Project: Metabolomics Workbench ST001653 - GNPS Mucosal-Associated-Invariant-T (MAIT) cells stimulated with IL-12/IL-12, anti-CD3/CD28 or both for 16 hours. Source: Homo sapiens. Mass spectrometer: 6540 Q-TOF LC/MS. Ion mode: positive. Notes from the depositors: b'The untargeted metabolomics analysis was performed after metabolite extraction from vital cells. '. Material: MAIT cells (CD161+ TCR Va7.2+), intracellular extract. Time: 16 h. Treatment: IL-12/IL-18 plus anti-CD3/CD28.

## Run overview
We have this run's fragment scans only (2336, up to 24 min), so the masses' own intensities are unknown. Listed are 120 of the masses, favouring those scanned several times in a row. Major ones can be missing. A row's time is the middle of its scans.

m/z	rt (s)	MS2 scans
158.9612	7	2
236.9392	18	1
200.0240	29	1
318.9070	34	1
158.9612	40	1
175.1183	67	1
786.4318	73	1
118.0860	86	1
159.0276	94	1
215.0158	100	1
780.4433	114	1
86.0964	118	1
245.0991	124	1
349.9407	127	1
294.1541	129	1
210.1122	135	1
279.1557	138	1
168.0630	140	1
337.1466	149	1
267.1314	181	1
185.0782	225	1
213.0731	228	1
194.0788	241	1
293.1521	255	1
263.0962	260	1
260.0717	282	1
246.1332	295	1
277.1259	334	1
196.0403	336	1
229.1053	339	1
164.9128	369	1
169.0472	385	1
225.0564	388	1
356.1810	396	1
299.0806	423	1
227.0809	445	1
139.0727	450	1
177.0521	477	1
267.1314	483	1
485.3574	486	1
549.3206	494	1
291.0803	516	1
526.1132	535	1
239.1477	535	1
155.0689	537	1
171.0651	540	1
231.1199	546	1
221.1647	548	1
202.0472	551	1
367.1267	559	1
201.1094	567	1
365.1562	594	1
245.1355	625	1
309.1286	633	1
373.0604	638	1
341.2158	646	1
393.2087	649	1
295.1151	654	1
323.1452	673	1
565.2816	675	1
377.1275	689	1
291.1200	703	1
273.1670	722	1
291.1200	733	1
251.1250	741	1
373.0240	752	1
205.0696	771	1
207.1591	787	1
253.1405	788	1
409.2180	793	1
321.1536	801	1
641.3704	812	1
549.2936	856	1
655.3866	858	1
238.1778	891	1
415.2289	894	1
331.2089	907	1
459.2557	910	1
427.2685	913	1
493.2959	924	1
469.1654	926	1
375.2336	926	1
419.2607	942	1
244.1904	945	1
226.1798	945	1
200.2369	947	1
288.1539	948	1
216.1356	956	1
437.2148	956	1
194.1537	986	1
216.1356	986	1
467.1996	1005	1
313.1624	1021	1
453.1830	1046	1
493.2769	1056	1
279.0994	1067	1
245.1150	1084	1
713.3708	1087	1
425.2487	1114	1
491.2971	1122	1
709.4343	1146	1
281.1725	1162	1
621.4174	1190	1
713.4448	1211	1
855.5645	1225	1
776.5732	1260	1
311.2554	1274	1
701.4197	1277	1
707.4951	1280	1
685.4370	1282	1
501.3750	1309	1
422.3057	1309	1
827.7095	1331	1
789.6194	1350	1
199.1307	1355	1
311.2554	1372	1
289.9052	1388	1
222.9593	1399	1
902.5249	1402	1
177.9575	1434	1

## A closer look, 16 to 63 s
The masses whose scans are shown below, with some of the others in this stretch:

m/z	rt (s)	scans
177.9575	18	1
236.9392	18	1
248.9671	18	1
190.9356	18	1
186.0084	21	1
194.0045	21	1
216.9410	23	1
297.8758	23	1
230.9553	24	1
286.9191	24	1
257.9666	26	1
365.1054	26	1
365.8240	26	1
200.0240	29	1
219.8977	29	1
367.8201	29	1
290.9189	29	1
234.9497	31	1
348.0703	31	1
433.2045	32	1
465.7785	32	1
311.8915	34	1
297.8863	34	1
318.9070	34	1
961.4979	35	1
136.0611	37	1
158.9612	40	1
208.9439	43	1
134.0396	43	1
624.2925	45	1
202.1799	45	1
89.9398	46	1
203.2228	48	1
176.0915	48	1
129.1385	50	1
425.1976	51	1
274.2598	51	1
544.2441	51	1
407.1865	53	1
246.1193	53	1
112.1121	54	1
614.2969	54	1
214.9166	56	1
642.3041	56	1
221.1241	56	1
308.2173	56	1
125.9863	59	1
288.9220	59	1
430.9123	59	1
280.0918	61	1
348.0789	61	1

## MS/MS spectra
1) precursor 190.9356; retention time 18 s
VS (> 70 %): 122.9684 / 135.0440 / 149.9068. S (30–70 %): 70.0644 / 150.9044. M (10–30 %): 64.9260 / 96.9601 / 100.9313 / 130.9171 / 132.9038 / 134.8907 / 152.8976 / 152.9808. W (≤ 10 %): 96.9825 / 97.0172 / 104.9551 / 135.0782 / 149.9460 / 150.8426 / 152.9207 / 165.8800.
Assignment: Reads as inorganic or metal-containing ion.

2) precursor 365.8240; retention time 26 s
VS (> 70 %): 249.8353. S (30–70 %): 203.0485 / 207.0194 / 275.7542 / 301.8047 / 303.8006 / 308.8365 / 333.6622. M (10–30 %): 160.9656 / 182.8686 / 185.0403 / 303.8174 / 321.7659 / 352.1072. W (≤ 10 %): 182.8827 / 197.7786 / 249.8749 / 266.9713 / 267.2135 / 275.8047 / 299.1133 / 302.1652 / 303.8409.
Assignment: Reads as inorganic or metal-containing ion.

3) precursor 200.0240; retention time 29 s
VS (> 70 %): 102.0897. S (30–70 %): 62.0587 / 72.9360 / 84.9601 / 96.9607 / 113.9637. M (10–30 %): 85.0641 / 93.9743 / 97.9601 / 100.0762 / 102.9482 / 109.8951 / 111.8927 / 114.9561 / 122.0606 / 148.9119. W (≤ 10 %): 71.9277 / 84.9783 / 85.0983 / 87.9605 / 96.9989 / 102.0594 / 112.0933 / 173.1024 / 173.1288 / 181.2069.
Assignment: By mass alone: 122.0606 C7H8NO+. No formula scored well. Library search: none.

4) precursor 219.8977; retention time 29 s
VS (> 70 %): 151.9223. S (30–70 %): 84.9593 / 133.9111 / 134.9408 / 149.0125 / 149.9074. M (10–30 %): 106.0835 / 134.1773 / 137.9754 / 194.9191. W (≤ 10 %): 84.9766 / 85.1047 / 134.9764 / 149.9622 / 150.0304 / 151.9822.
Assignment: Reads as inorganic or metal-containing ion.

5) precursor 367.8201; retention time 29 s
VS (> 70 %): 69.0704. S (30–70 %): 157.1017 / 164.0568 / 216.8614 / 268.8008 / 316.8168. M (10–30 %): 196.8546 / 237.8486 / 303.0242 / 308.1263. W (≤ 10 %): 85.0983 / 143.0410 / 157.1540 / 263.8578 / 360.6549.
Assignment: By mass alone: 157.1017 C12H13+, 69.0704 C5H9+. No formula scored well. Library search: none.

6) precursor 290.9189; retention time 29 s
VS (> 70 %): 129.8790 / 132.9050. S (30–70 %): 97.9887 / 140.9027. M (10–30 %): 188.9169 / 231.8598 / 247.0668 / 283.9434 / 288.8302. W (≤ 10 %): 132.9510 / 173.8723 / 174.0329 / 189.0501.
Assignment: Reads as inorganic or metal-containing ion.

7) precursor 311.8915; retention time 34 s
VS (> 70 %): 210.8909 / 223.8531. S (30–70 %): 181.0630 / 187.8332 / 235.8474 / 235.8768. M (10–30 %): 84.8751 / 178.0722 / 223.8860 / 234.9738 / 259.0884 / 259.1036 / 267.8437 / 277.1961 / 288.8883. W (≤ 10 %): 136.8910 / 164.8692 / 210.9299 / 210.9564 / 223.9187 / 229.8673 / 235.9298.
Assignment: Reads as inorganic or metal-containing ion.

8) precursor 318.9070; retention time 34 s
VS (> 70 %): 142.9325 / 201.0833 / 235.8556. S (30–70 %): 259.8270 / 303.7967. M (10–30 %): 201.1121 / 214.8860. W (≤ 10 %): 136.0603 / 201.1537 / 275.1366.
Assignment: Reads as inorganic or metal-containing ion.

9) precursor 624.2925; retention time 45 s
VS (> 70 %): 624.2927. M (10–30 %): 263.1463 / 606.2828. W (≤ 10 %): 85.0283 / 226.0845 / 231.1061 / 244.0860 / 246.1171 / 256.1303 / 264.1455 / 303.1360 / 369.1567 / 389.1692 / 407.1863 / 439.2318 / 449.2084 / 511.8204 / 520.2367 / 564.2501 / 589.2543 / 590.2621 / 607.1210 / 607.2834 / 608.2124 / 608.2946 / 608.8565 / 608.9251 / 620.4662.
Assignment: Precursor loses H2O to 606.2828. By mass alone: 85.0283 C4H5O2+. No formula scored well. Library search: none.

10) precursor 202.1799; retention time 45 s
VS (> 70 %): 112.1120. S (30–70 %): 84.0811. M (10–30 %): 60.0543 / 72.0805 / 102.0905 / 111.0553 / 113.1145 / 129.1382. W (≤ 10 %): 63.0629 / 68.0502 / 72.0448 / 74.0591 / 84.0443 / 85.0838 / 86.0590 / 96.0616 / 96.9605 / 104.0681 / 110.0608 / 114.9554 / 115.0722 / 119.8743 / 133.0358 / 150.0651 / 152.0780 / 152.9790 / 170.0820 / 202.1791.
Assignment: Peaks explained: 112.1120 C7H14N+, 102.0905 C5H12NO+, 84.0811 C5H10N+, 72.0805 C4H10N+. C11H24NO2+; most likely C11H23NO2 as [M+H]+. No structure assigned.

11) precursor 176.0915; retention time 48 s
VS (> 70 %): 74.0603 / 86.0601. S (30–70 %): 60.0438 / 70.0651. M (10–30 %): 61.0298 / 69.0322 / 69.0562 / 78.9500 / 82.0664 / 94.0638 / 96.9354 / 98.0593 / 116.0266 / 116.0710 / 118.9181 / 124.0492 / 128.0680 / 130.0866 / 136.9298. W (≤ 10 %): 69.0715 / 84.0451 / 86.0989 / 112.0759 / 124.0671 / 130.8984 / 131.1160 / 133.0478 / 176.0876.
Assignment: Precursor loses CH2O2 to 130.0866, C2H4O2 to 116.0710. C7H14NO4+; most likely C7H13NO4 as [M+H]+. No structure assigned.
Chance of each structure for C7H15NO5 [M+H-H2O]+:
N-Methylglucosamine, CNC(C=O)C(O)C(O)C(O)CO: 18%
RefChem:934833, CNC1C(O)OC(CO)C(O)C1O: 9%
3-amino-6-(hydroxymethyl)-4-methoxyoxane-2,5-diol, COC1C(N)C(O)OC(CO)C1O: 7%
none of these: 66%

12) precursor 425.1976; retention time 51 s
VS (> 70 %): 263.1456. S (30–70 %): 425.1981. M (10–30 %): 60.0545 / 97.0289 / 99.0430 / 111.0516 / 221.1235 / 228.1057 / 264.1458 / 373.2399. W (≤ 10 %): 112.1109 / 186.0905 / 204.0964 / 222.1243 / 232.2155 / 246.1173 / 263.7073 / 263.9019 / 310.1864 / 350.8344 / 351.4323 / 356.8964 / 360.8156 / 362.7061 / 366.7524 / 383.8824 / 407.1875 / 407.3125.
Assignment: Precursor loses C6H10O5 to 263.1456. Tentative composition C14H29N6O9+.
Chance of each structure for C14H28N6O9 [M+H]+:
N=C(N)NC1C(O)C(O)C(OC2OC(CO)C(O)C(O)C2O)C(NC(=N)N)C1O (in silico): 11%
none of these: 89%

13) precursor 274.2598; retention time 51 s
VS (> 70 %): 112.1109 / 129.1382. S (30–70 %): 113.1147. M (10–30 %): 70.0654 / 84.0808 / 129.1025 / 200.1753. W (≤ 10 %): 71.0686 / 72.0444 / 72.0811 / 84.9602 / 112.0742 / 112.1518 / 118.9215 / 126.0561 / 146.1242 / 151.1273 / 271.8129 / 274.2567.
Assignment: By mass alone: 129.1382 C7H17N2+, 129.1025 C6H13N2O+, 72.0811 C4H10N+, 70.0654 C4H8N+. Commonly read as 70.0654 (proline immonium), though other structures fit. No formula scored well. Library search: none.

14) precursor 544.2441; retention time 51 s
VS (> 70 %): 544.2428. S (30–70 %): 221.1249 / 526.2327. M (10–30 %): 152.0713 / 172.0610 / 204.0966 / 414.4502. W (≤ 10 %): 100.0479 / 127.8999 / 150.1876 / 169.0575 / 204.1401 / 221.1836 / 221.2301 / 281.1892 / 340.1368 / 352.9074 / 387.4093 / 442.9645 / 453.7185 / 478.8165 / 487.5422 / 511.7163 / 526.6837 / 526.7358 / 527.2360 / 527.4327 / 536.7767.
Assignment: Precursor loses H2O to 526.2327. By mass alone: 152.0713 C8H10NO2+. Formula candidates: C31H34N3O6+ 0.44. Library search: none.

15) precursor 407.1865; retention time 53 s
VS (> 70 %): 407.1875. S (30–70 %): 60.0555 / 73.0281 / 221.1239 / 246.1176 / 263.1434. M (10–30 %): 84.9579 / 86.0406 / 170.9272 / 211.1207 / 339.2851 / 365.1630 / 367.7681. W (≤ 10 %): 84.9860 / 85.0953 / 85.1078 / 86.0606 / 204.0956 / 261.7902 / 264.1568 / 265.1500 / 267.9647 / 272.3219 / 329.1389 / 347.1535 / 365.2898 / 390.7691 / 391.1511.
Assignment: Precursor loses C6H6 to 329.1389. By mass alone: 86.0606 C4H8NO+, 73.0281 C3H5O2+. No formula scored well. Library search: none.

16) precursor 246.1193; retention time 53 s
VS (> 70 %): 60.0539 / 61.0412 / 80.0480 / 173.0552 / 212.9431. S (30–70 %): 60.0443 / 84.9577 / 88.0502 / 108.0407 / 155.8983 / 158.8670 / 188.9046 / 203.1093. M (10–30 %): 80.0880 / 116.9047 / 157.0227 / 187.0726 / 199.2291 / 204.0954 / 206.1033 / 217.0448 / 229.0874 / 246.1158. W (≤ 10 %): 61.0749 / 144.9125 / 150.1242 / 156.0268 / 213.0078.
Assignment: Tentative composition C8H16N5O4+. This ion alone may not settle the call. Much of the strong signal is not assigned to this ion.

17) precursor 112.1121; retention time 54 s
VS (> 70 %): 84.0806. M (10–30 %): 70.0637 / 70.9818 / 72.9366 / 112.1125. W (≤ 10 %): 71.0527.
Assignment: Composition C7H14N+; not identified further.
Chance of each structure for C7H14N [M]+:
4-azoniaspiro[3.4]octane, C1CC[N+]2(C1)CCC2: 30%
1-ethyl-1-azoniabicyclo[3.1.0]hexane, CC[N+]12CCCC1C2: 5%
none of these: 65%

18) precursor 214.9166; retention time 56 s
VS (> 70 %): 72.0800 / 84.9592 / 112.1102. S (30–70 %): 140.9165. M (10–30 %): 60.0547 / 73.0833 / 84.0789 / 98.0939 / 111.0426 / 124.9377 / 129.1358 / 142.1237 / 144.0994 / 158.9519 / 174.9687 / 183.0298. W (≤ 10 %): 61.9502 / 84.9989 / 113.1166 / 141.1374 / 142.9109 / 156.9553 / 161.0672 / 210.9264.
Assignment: Precursor loses C2H2O3 to 140.9165. No formula scored well. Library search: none.

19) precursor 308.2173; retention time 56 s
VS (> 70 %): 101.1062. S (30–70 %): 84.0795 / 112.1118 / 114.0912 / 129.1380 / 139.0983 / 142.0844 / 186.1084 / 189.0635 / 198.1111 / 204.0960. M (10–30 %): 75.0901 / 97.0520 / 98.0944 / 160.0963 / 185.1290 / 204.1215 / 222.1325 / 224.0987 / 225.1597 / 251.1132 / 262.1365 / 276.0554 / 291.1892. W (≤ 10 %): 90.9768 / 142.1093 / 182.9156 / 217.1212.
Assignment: By mass alone: 129.1380 C7H17N2+, 112.1118 C7H14N+. No formula scored well. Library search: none.

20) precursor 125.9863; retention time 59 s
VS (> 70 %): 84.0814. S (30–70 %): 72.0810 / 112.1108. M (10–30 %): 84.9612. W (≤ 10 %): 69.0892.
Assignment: Reads as inorganic or metal-containing ion. This scan alone may not settle the call.

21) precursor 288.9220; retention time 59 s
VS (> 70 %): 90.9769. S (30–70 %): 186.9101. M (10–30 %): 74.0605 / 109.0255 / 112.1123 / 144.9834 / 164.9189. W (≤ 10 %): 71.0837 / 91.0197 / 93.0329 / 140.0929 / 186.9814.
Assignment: By mass alone: 74.0605 C3H8NO+. No formula scored well. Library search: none.

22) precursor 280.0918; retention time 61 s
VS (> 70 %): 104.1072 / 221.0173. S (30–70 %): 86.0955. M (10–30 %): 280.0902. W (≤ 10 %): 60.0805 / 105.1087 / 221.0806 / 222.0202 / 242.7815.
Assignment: C8H20NO6P, seen as [M+Na]+; assigned to Glycero-3-phosphocholine, C[N+](C)(C)CCOP(=O)([O-])OCC(O)CO. Likely class: Glycerophospholipids.
Chance of each structure for C8H20NO6P [M+Na]+:
Glycero-3-phosphocholine, C[N+](C)(C)CCOP(=O)([O-])OCC(O)CO: 98%
none of these: 2%

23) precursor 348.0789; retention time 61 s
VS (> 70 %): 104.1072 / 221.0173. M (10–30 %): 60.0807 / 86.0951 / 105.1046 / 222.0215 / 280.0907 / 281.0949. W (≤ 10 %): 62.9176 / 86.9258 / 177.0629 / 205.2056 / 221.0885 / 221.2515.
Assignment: By mass alone: 104.1072 C5H14NO+, 60.0807 C3H10N+. Commonly read as 104.1072 (choline), though other structures fit. Formula candidates: C10H24NO6P2S+ 0.40. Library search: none.

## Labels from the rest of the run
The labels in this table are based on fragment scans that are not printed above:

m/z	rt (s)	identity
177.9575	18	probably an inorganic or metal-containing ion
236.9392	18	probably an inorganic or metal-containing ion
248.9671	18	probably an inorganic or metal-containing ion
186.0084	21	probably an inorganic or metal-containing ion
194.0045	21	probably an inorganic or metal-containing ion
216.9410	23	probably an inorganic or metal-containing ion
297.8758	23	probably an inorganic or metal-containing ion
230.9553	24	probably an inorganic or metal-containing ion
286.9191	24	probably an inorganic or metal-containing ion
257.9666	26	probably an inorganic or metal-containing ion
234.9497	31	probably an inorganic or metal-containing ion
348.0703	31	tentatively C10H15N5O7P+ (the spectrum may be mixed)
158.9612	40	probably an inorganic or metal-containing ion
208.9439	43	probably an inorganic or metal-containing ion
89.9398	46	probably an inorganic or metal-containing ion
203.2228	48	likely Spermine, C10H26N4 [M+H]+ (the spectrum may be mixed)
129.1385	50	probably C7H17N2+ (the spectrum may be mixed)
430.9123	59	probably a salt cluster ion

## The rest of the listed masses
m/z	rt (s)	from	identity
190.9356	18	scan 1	probably an inorganic or metal-containing ion
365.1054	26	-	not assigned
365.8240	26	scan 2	probably an inorganic or metal-containing ion
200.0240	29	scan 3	not assigned
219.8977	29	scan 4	probably an inorganic or metal-containing ion
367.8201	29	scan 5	not assigned
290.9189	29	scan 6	probably an inorganic or metal-containing ion
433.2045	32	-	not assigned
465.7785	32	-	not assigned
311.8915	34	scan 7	probably an inorganic or metal-containing ion
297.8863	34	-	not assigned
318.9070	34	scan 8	probably an inorganic or metal-containing ion
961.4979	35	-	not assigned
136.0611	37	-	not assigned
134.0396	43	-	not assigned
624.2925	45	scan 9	not assigned
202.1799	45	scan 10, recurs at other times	probably C11H23NO2 [M+H]+ (perhaps background, or a peak's tail)
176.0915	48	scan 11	probably C7H13NO4 [M+H]+
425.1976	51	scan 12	tentatively C14H29N6O9+
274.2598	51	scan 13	not assigned
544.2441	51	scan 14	not assigned
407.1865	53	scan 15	not assigned
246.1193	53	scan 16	tentatively C8H16N5O4+ (the spectrum may be mixed)
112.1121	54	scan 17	C7H14N+
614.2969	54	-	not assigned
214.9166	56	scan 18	not assigned
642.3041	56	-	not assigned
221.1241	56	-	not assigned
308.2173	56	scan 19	not assigned
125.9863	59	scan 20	probably an inorganic or metal-containing ion
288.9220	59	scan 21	not assigned
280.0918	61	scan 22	Glycero-3-phosphocholine, C8H20NO6P [M+Na]+
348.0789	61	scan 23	not assigned